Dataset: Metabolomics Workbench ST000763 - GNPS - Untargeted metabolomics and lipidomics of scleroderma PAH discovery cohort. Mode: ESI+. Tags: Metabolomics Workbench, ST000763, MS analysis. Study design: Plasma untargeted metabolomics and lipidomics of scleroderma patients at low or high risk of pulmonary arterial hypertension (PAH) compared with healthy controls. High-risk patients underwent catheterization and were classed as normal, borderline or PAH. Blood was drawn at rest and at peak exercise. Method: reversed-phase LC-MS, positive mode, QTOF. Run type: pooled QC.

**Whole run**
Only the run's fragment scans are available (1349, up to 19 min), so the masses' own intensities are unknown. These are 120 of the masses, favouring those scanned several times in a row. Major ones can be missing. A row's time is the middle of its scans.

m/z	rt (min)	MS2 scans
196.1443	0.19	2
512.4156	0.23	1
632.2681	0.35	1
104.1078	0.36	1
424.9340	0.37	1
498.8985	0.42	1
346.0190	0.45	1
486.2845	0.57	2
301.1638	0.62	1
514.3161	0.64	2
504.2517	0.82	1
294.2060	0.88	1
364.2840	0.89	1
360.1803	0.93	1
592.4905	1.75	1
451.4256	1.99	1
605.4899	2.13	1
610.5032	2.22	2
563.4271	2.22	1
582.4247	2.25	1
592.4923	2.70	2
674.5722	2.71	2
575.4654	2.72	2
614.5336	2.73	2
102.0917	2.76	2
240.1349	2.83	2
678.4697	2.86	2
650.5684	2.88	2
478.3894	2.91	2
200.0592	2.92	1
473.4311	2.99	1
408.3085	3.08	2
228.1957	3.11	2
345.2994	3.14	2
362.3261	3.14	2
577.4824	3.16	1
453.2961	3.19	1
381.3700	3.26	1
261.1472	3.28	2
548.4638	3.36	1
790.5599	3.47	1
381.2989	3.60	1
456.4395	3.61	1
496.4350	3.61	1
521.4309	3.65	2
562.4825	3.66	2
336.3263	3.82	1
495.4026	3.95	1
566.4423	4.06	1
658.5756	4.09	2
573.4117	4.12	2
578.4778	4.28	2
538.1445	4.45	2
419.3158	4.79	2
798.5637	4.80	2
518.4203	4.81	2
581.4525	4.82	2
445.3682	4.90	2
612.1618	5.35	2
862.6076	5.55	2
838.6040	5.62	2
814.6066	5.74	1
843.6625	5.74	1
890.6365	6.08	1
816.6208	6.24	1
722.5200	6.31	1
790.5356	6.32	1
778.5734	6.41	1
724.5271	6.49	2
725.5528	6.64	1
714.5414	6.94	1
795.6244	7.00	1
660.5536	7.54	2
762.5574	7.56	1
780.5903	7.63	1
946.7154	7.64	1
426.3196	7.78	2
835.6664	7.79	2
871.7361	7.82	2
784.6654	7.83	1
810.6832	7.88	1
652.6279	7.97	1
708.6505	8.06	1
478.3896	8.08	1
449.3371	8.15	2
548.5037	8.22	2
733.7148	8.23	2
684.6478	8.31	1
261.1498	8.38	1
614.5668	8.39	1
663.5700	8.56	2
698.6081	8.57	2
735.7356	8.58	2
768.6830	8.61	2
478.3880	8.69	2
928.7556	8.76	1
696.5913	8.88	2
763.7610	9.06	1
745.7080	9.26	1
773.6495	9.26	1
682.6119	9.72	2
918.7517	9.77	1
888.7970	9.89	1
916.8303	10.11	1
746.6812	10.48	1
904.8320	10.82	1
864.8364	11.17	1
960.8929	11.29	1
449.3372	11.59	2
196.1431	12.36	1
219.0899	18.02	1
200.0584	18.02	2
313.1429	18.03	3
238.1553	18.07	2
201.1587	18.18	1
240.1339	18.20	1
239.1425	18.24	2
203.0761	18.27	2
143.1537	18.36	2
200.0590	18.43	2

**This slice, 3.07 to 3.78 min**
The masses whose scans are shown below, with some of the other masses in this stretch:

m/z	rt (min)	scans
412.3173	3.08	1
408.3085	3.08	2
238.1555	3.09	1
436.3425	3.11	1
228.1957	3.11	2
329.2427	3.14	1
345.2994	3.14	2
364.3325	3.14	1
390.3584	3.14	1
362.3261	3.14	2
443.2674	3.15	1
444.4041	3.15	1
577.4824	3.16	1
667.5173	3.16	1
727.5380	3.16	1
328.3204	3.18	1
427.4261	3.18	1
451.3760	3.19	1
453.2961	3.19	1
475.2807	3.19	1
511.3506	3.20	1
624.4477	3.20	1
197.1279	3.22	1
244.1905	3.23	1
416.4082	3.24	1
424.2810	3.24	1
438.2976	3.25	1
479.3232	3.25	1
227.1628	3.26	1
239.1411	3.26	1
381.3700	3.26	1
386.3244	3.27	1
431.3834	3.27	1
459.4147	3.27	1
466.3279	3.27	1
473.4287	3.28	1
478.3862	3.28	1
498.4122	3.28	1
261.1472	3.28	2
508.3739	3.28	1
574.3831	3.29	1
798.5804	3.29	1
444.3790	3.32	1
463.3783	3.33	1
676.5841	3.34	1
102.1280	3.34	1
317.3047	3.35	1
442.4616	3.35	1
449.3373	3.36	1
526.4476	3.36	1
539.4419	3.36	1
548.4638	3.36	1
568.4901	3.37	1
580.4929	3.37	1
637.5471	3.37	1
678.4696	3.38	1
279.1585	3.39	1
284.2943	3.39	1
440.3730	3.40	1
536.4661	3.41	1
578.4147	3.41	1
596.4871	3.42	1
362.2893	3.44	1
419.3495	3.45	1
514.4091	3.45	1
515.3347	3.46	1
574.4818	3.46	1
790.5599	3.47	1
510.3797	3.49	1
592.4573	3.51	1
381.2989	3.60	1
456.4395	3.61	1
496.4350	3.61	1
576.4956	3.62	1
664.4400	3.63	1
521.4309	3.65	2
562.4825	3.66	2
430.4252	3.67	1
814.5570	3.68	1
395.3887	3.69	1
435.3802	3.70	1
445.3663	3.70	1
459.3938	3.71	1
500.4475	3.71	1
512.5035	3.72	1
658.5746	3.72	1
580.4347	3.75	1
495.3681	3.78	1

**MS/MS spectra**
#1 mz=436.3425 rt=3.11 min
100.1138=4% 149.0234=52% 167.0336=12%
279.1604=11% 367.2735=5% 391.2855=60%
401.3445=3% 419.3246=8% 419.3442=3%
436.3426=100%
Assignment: Likely formula C26H42O4 ([M+NH4]+, ion C26H46NO4+). (p = 0.91).
Fragment ions: m/z 149.0234 C8H5O3+; m/z 167.0336 C8H7O4+; m/z 279.1604 C16H23O4+; m/z 391.2855 C24H39O4+ (loss of C2H7N); m/z 436.3426 precursor

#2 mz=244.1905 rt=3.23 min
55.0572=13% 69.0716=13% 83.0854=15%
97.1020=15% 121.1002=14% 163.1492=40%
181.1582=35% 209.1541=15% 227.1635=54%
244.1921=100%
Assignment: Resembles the [M+H]+ spectrum of Brassylic acid (O=C(O)CCCCCCCCCCCC(=O)O, m/z 245.1747); the precursor differs by +HN -O. Likely C13H25NO3, observed as [M+H]+. The scaffold is a hypothesis.
Fragment ions: m/z 83.0854 C6H11+; m/z 97.1020 C7H13+; m/z 163.1492 C12H19+; m/z 181.1582 C12H21O+ (loss of CH5NO2); m/z 209.1541 C13H21O2+ (loss of H2O + NH3); m/z 227.1635 C13H23O3+ (loss of NH3); m/z 244.1921 precursor

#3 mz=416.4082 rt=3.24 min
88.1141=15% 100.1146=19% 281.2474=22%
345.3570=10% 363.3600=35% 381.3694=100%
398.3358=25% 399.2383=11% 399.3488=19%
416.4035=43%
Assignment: Best ion formula, uncertain: C25H54NO3+. This scan alone may not settle the call.

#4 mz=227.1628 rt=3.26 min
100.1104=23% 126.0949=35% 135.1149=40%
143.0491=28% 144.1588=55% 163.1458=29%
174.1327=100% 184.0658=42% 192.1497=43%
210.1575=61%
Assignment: Best ion formula, uncertain: C13H23O3+. This scan alone may not settle the call.

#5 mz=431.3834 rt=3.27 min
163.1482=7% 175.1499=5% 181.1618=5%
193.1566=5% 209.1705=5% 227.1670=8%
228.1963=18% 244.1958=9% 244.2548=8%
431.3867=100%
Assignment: Small ions: 163.1482 C12H19+. Formula: undetermined. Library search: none.

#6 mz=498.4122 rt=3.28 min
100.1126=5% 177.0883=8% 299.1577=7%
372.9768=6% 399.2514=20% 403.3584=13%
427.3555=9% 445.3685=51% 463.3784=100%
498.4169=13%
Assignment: Likely formula C29H52O5 ([M+NH4]+, ion C29H56NO5+). (p = 0.95).
Fragment ions: m/z 403.3584 C27H47O2+; m/z 427.3555 C29H47O2+; m/z 445.3685 C29H49O3+ (loss of 2 H2O + NH3); m/z 463.3784 C29H51O4+ (loss of H2O + NH3); m/z 498.4169 precursor

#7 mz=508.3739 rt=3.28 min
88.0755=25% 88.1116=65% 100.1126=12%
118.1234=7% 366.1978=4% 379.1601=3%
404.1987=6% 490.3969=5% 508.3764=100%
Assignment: Small ions: 118.1234 C6H16NO+, 100.1126 C6H14N+, 88.1116 C5H14N+, 88.0755 C4H10NO+. Candidate ion formulas, none certain: C26H55NO6P+, score 0.31; C28H50N3O5+, score 0.20. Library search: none.

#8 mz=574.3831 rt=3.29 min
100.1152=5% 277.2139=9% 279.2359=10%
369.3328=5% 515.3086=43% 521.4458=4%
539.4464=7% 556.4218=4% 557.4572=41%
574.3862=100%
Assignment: Best ion formula, uncertain: C28H58NNaO7P+. Another ion of the same compound would help confirm this.

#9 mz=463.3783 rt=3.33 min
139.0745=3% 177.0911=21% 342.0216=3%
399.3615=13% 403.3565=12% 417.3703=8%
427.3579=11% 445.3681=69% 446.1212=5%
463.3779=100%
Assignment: The ion is C29H51O4+. (p = 1.00).
Fragment ions: m/z 177.0911 C11H13O2+; m/z 399.3615 C28H47O+ (loss of CH2O2 + H2O); m/z 403.3565 C27H47O2+ (loss of C2H4O2); m/z 427.3579 C29H47O2+ (loss of 2 H2O); m/z 445.3681 C29H49O3+ (loss of H2O); m/z 463.3779 precursor

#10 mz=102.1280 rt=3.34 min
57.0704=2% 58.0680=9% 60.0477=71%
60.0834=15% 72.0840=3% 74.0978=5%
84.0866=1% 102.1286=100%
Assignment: Best ion formula, uncertain: C6H16N+.

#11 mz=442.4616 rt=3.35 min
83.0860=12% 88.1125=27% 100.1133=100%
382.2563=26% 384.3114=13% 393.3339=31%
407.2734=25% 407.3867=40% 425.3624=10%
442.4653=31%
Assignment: Small ions: 88.1125 C5H14N+, 83.0860 C6H11+. Formula: undetermined. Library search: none.

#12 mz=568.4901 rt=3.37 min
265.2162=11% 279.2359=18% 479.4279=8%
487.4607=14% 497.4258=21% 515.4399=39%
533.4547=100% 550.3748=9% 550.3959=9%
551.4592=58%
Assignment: Best ion formula, uncertain: C34H66NO5+. This scan alone may not settle the call.

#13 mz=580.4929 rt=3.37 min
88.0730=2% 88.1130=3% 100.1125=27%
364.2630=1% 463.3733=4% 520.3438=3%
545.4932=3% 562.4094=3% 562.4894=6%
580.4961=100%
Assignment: A weak lead: Cer 35:3;O4, C35H65NO5, [M+H]+. This scan alone may not settle the call. (p = 0.52).
Fragment ions: m/z 88.1130 C5H14N+; m/z 100.1125 C6H14N+; m/z 580.4961 precursor

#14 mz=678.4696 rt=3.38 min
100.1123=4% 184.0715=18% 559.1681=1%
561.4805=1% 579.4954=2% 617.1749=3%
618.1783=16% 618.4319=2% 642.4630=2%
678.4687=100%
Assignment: Best ion formula, uncertain: C35H69NO9P+. This scan alone may not settle the call.

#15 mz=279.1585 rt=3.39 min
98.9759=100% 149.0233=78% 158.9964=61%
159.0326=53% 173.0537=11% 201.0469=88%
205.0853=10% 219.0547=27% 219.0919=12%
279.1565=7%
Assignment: Likely calcium adduct ion: CaC10H27N2O4+. (p = 0.73)

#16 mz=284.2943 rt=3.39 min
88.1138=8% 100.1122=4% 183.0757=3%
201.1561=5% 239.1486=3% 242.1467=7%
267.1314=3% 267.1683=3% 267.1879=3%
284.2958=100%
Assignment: Best ion formula, uncertain: C18H38NO+.

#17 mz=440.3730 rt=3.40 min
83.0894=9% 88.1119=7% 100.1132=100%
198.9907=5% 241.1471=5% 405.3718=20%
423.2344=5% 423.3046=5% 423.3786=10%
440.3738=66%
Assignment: Best ion formula, uncertain: C26H50NO4+. This scan alone may not settle the call. (p = 0.70).
Fragment ions: m/z 88.1119 C5H14N+; m/z 100.1132 C6H14N+; m/z 440.3738 precursor

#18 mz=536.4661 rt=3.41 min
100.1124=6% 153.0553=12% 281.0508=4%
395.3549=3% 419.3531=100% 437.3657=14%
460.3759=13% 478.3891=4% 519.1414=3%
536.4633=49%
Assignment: Candidate ion formulas, none certain: C33H62NO4+, score 0.89. Assuming C33H62NO4+: peaks explained: 419.3531 C27H47O3+, 153.0553 C8H9O3+. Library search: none.

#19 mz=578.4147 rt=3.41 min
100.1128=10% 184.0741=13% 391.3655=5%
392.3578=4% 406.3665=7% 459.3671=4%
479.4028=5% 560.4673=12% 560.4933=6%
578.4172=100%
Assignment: [M+H]+ of LPC 22:1, C30H60NO7P (rule-based lipid annotation). The chain is known only by its carbons and double bonds.
Fragment ions: m/z 100.1128 C6H14N+; m/z 184.0741 C5H15NO4P+; m/z 406.3665 C26H48NO2+; m/z 578.4172 precursor

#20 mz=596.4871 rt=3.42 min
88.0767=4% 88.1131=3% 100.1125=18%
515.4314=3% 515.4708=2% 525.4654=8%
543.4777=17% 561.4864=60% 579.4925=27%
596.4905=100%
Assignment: Small ions: 100.1125 C6H14N+, 88.1131 C5H14N+, 88.0767 C4H10NO+. Formula: undetermined. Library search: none.

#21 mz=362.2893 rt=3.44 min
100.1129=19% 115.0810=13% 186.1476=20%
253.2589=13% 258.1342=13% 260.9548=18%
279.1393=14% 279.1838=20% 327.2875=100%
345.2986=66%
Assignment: Small ions: 100.1129 C6H14N+. Formula: undetermined. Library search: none.

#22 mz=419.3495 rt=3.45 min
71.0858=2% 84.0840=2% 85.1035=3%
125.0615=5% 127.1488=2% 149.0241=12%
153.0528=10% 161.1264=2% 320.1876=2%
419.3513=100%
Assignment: Best ion formula, uncertain: C27H47O3+. This scan alone may not settle the call.

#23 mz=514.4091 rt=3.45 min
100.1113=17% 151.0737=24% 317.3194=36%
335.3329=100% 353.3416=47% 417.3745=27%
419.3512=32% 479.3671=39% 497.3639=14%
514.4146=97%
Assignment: Best ion formula, uncertain: C29H56NO6+. (p = 0.76).
Fragment ions: m/z 317.3194 C23H41+; m/z 335.3329 C23H43O+; m/z 353.3416 C23H45O2+; m/z 417.3745 C28H49O2+; m/z 419.3512 C27H47O3+; m/z 514.4146 precursor

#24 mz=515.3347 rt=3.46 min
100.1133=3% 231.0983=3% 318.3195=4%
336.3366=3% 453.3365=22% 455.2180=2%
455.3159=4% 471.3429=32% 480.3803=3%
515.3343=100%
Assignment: Precursor loses C2H4O2 to 455.3159. Formula: undetermined. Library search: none.

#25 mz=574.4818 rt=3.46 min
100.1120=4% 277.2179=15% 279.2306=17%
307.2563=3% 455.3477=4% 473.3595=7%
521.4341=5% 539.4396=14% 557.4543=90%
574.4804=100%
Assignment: The ion is C36H64NO4+. (p = 0.99).
Fragment ions: m/z 277.2179 C18H29O2+; m/z 521.4341 C36H57O2+ (loss of 2 H2O + NH3); m/z 557.4543 C36H61O4+ (loss of NH3); m/z 574.4804 precursor

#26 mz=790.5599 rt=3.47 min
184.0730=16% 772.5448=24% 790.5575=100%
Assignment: The ion is C42H81NO10P+. This scan alone may not settle the call.

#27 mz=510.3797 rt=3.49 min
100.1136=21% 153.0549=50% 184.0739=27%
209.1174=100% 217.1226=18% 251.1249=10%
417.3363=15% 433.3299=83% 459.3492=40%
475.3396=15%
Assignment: Best ion formula, uncertain: C29H52NO6+. (p = 0.62).
Fragment ions: m/z 153.0549 C8H9O3+; m/z 209.1174 C12H17O3+; m/z 217.1226 C14H17O2+; m/z 417.3363 C27H45O3+ (loss of C2H7NO3); m/z 433.3299 C27H45O4+ (loss of C2H7NO2)

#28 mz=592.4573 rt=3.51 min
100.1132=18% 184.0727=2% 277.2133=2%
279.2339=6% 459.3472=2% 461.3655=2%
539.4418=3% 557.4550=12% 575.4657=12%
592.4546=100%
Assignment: Small ions: 100.1132 C6H14N+. Formula: undetermined. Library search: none.

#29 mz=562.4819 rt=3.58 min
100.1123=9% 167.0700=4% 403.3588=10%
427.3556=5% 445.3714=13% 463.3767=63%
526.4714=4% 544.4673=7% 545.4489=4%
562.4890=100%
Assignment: Candidate ion formulas, none certain: C35H64NO4+, score 0.93. The first would be C35H63NO4 as [M+H]+. Assuming C35H64NO4+: peaks explained: 463.3767 C29H51O4+, 403.3588 C27H47O2+, 167.0700 C9H11O3+, 100.1123 C6H14N+. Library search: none.

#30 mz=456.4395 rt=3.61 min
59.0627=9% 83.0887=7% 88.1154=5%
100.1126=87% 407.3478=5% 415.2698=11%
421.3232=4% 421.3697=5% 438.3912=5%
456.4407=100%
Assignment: Best ion formula, uncertain: C28H58NO3+. (p = 0.54).
Fragment ions: m/z 100.1126 C6H14N+; m/z 456.4407 precursor

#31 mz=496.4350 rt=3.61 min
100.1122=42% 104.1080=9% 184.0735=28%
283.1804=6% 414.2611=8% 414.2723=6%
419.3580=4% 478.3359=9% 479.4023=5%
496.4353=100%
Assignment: Small ions: 104.1080 C5H14NO+, 100.1122 C6H14N+. Formula: undetermined. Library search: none.

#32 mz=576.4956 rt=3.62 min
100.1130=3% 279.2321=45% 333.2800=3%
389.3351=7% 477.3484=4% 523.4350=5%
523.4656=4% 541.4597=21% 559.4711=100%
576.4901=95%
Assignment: Precursor loses NH3 to 559.4711, H2O + NH3 to 541.4597. Candidate ion formulas, none certain: C34H67NNaO4+, score 0.11. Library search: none.

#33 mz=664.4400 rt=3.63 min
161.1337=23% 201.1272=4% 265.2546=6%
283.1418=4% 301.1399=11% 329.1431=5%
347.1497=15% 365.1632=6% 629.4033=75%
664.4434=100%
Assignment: Best ion formula, uncertain: C37H62NO9+. (p = 0.64).
Fragment ions: m/z 161.1337 C12H17+; m/z 201.1272 C14H17O+; m/z 265.2546 C18H33O+; m/z 347.1497 C19H23O6+; m/z 629.4033 C37H57O8+ (loss of H2O + NH3); m/z 664.4434 precursor

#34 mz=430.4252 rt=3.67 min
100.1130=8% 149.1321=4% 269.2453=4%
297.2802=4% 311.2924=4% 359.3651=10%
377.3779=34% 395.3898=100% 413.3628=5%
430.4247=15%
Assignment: Likely formula C26H52O3 ([M+NH4]+, ion C26H56NO3+). (p = 0.97). Class: Fatty Acyls.
Fragment ions: m/z 149.1321 C11H17+; m/z 377.3779 C26H49O+ (loss of 2 H2O + NH3); m/z 395.3898 C26H51O2+ (loss of H2O + NH3); m/z 430.4247 precursor
Possible structures for C26H52O3 [M+NH4]+ (probability): 16-hydroxyhexacosanoic acid, CCCCCCCCCCC(O)CCCCCCCCCCCCCCC(=O)O: 0.05; 17-hydroxyhexacosanoic acid, CCCCCCCCCC(O)CCCCCCCCCCCCCCCC(=O)O: 0.04; 15-hydroxyhexacosanoic acid, CCCCCCCCCCCC(O)CCCCCCCCCCCCCC(=O)O: 0.04; 14-hydroxyhexacosanoic acid, CCCCCCCCCCCCC(O)CCCCCCCCCCCCC(=O)O: 0.04; 20-hydroxyhexacosanoic acid, CCCCCCC(O)CCCCCCCCCCCCCCCCCCC(=O)O: 0.04; other: 0.79

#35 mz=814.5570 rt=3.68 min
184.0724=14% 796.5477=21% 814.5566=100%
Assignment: Likely formula C44H80NO10P ([M+H]+, ion C44H81NO10P+). This scan alone may not settle the call. (p = 0.81).
Fragment ions: m/z 796.5477 C44H79NO9P+ (loss of H2O); m/z 814.5566 precursor

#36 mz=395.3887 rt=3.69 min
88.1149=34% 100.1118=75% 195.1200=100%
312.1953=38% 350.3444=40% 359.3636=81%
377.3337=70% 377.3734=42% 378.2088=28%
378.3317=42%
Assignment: Best ion formula, uncertain: C26H51O2+. This scan alone may not settle the call.

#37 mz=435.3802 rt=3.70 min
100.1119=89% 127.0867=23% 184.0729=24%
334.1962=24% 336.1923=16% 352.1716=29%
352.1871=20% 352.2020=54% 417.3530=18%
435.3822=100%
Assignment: Appears at about the same time as scan 34, and together they fit one molecule, C26H52O3, as [M+NH4]+ there and [M+Na]+ here. That would make the ion C26H52NaO3+.

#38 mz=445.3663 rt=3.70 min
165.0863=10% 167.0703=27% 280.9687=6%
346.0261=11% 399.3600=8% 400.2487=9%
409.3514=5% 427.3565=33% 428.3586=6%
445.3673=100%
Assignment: Likely formula C29H48O3 ([M+H]+, ion C29H49O3+). (p = 0.78).
Fragment ions: m/z 167.0703 C9H11O3+; m/z 427.3565 C29H47O2+ (loss of H2O); m/z 445.3673 precursor
Possible structures for C29H48O3 [M+H]+ (probability): b-hydroxy-4b-methyl-5a-cholest-7-ene-4a-carboxylate, CC(C)CCCC(C)C1CCC2C3=CCC4C(C)(CCC(O)C4(C)C(=O)O)C3CCC21C: 0.23; other: 0.77

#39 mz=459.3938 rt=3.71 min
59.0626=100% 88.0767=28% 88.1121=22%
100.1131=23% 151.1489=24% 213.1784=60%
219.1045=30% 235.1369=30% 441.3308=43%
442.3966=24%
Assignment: Small ions: 151.1489 C11H19+, 100.1131 C6H14N+, 88.1121 C5H14N+, 88.0767 C4H10NO+. Formula: undetermined. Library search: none.

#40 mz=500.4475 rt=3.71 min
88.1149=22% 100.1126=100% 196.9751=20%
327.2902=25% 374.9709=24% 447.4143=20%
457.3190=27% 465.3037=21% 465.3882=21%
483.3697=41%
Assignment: Small ions: 100.1126 C6H14N+. Formula: undetermined. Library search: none.

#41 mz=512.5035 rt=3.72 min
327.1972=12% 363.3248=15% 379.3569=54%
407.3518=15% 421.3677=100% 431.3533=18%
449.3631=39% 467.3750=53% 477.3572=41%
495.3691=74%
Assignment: Best ion formula, uncertain: C32H66NO3+. Another ion of the same compound would help confirm this. Some main peaks are unassigned, so the spectrum may be mixed.

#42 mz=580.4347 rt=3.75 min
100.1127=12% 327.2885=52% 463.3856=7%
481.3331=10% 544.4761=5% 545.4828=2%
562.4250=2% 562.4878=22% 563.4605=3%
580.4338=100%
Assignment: Likely the lipid PE O-25:0 (C30H62NO7P, [M+H]+). (p = 0.80).
Fragment ions: m/z 100.1127 C6H14N+; m/z 327.2885 C20H39O3+; m/z 580.4338 precursor

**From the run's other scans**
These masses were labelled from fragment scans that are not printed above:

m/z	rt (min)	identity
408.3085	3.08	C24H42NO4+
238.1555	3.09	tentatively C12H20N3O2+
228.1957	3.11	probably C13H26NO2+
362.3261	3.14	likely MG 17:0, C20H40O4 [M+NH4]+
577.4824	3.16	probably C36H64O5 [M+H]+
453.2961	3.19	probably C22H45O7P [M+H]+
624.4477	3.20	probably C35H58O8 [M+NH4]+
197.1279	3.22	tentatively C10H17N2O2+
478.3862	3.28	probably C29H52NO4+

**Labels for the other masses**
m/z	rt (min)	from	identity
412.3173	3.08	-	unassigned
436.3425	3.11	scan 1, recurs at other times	probably C26H42O4 [M+NH4]+ (perhaps background, or a peak's tail)
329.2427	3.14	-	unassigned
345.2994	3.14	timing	probably [M+H]+ of the molecule that gives 362.3261 (likely MG 17:0)
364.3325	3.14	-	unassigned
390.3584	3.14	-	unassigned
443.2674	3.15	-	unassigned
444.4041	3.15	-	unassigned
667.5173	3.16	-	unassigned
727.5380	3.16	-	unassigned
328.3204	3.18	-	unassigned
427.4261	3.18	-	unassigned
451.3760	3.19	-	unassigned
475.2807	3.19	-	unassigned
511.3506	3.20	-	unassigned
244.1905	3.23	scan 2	probably C13H25NO3 [M+H]+
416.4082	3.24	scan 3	tentatively C25H54NO3+
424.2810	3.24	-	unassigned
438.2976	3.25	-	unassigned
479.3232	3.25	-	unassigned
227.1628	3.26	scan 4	tentatively C13H23O3+
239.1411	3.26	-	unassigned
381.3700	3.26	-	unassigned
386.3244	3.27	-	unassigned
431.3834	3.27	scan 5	unassigned
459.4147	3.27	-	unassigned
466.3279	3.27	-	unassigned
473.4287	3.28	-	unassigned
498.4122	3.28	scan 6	probably C29H52O5 [M+NH4]+
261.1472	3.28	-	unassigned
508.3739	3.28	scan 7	unassigned
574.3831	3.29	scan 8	tentatively C28H58NNaO7P+
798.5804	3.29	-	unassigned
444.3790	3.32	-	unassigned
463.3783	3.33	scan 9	C29H51O4+
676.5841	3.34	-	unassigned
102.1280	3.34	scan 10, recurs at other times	tentatively C6H16N+ (perhaps background, or a peak's tail)
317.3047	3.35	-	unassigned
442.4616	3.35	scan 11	unassigned
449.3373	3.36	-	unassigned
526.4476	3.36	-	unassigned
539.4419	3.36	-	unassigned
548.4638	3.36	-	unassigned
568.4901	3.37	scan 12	tentatively C34H66NO5+
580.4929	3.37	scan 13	tentatively Cer 35:3;O4, C35H65NO5 [M+H]+
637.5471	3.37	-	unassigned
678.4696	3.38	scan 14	tentatively C35H69NO9P+
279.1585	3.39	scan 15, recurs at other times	probably a calcium adduct ion (perhaps background, or a peak's tail)
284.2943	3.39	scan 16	tentatively C18H38NO+
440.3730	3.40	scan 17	tentatively C26H50NO4+
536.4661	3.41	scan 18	unassigned
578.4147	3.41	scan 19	LPC 22:1, C30H60NO7P [M+H]+
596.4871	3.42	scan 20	unassigned
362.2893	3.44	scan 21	unassigned
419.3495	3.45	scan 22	tentatively C27H47O3+
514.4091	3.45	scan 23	tentatively C29H56NO6+
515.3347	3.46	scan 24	unassigned
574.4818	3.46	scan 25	C36H64NO4+
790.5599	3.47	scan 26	probably C42H81NO10P+
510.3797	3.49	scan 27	tentatively C29H52NO6+
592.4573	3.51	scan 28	unassigned
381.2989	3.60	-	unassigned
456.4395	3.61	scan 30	tentatively C28H58NO3+
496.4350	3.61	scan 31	unassigned
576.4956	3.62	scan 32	unassigned
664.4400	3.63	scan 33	tentatively C37H62NO9+
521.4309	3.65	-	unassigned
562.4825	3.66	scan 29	unassigned
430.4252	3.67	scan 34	probably C26H52O3 [M+NH4]+
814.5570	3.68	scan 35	probably C44H80NO10P [M+H]+
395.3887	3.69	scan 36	tentatively C26H51O2+
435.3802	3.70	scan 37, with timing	probably [M+Na]+ of the molecule that gives 430.4252 (C26H52O3)
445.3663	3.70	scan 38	probably C29H48O3 [M+H]+
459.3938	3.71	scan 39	unassigned
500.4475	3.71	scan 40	unassigned
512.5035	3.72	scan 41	tentatively C32H66NO3+ (the spectrum may be mixed)
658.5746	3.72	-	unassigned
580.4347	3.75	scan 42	likely PE O-25:0, C30H62NO7P [M+H]+
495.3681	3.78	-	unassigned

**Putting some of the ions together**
- At 3.14 min, 2 masses probably come from one molecule, likely MG 17:0 (C20H40O4): 362.3261 [M+NH4]+ and 345.2994 [M+H]+.
- At 3.67 min, 2 masses probably come from one molecule, C26H52O3: 430.4252 [M+NH4]+ and 435.3802 [M+Na]+.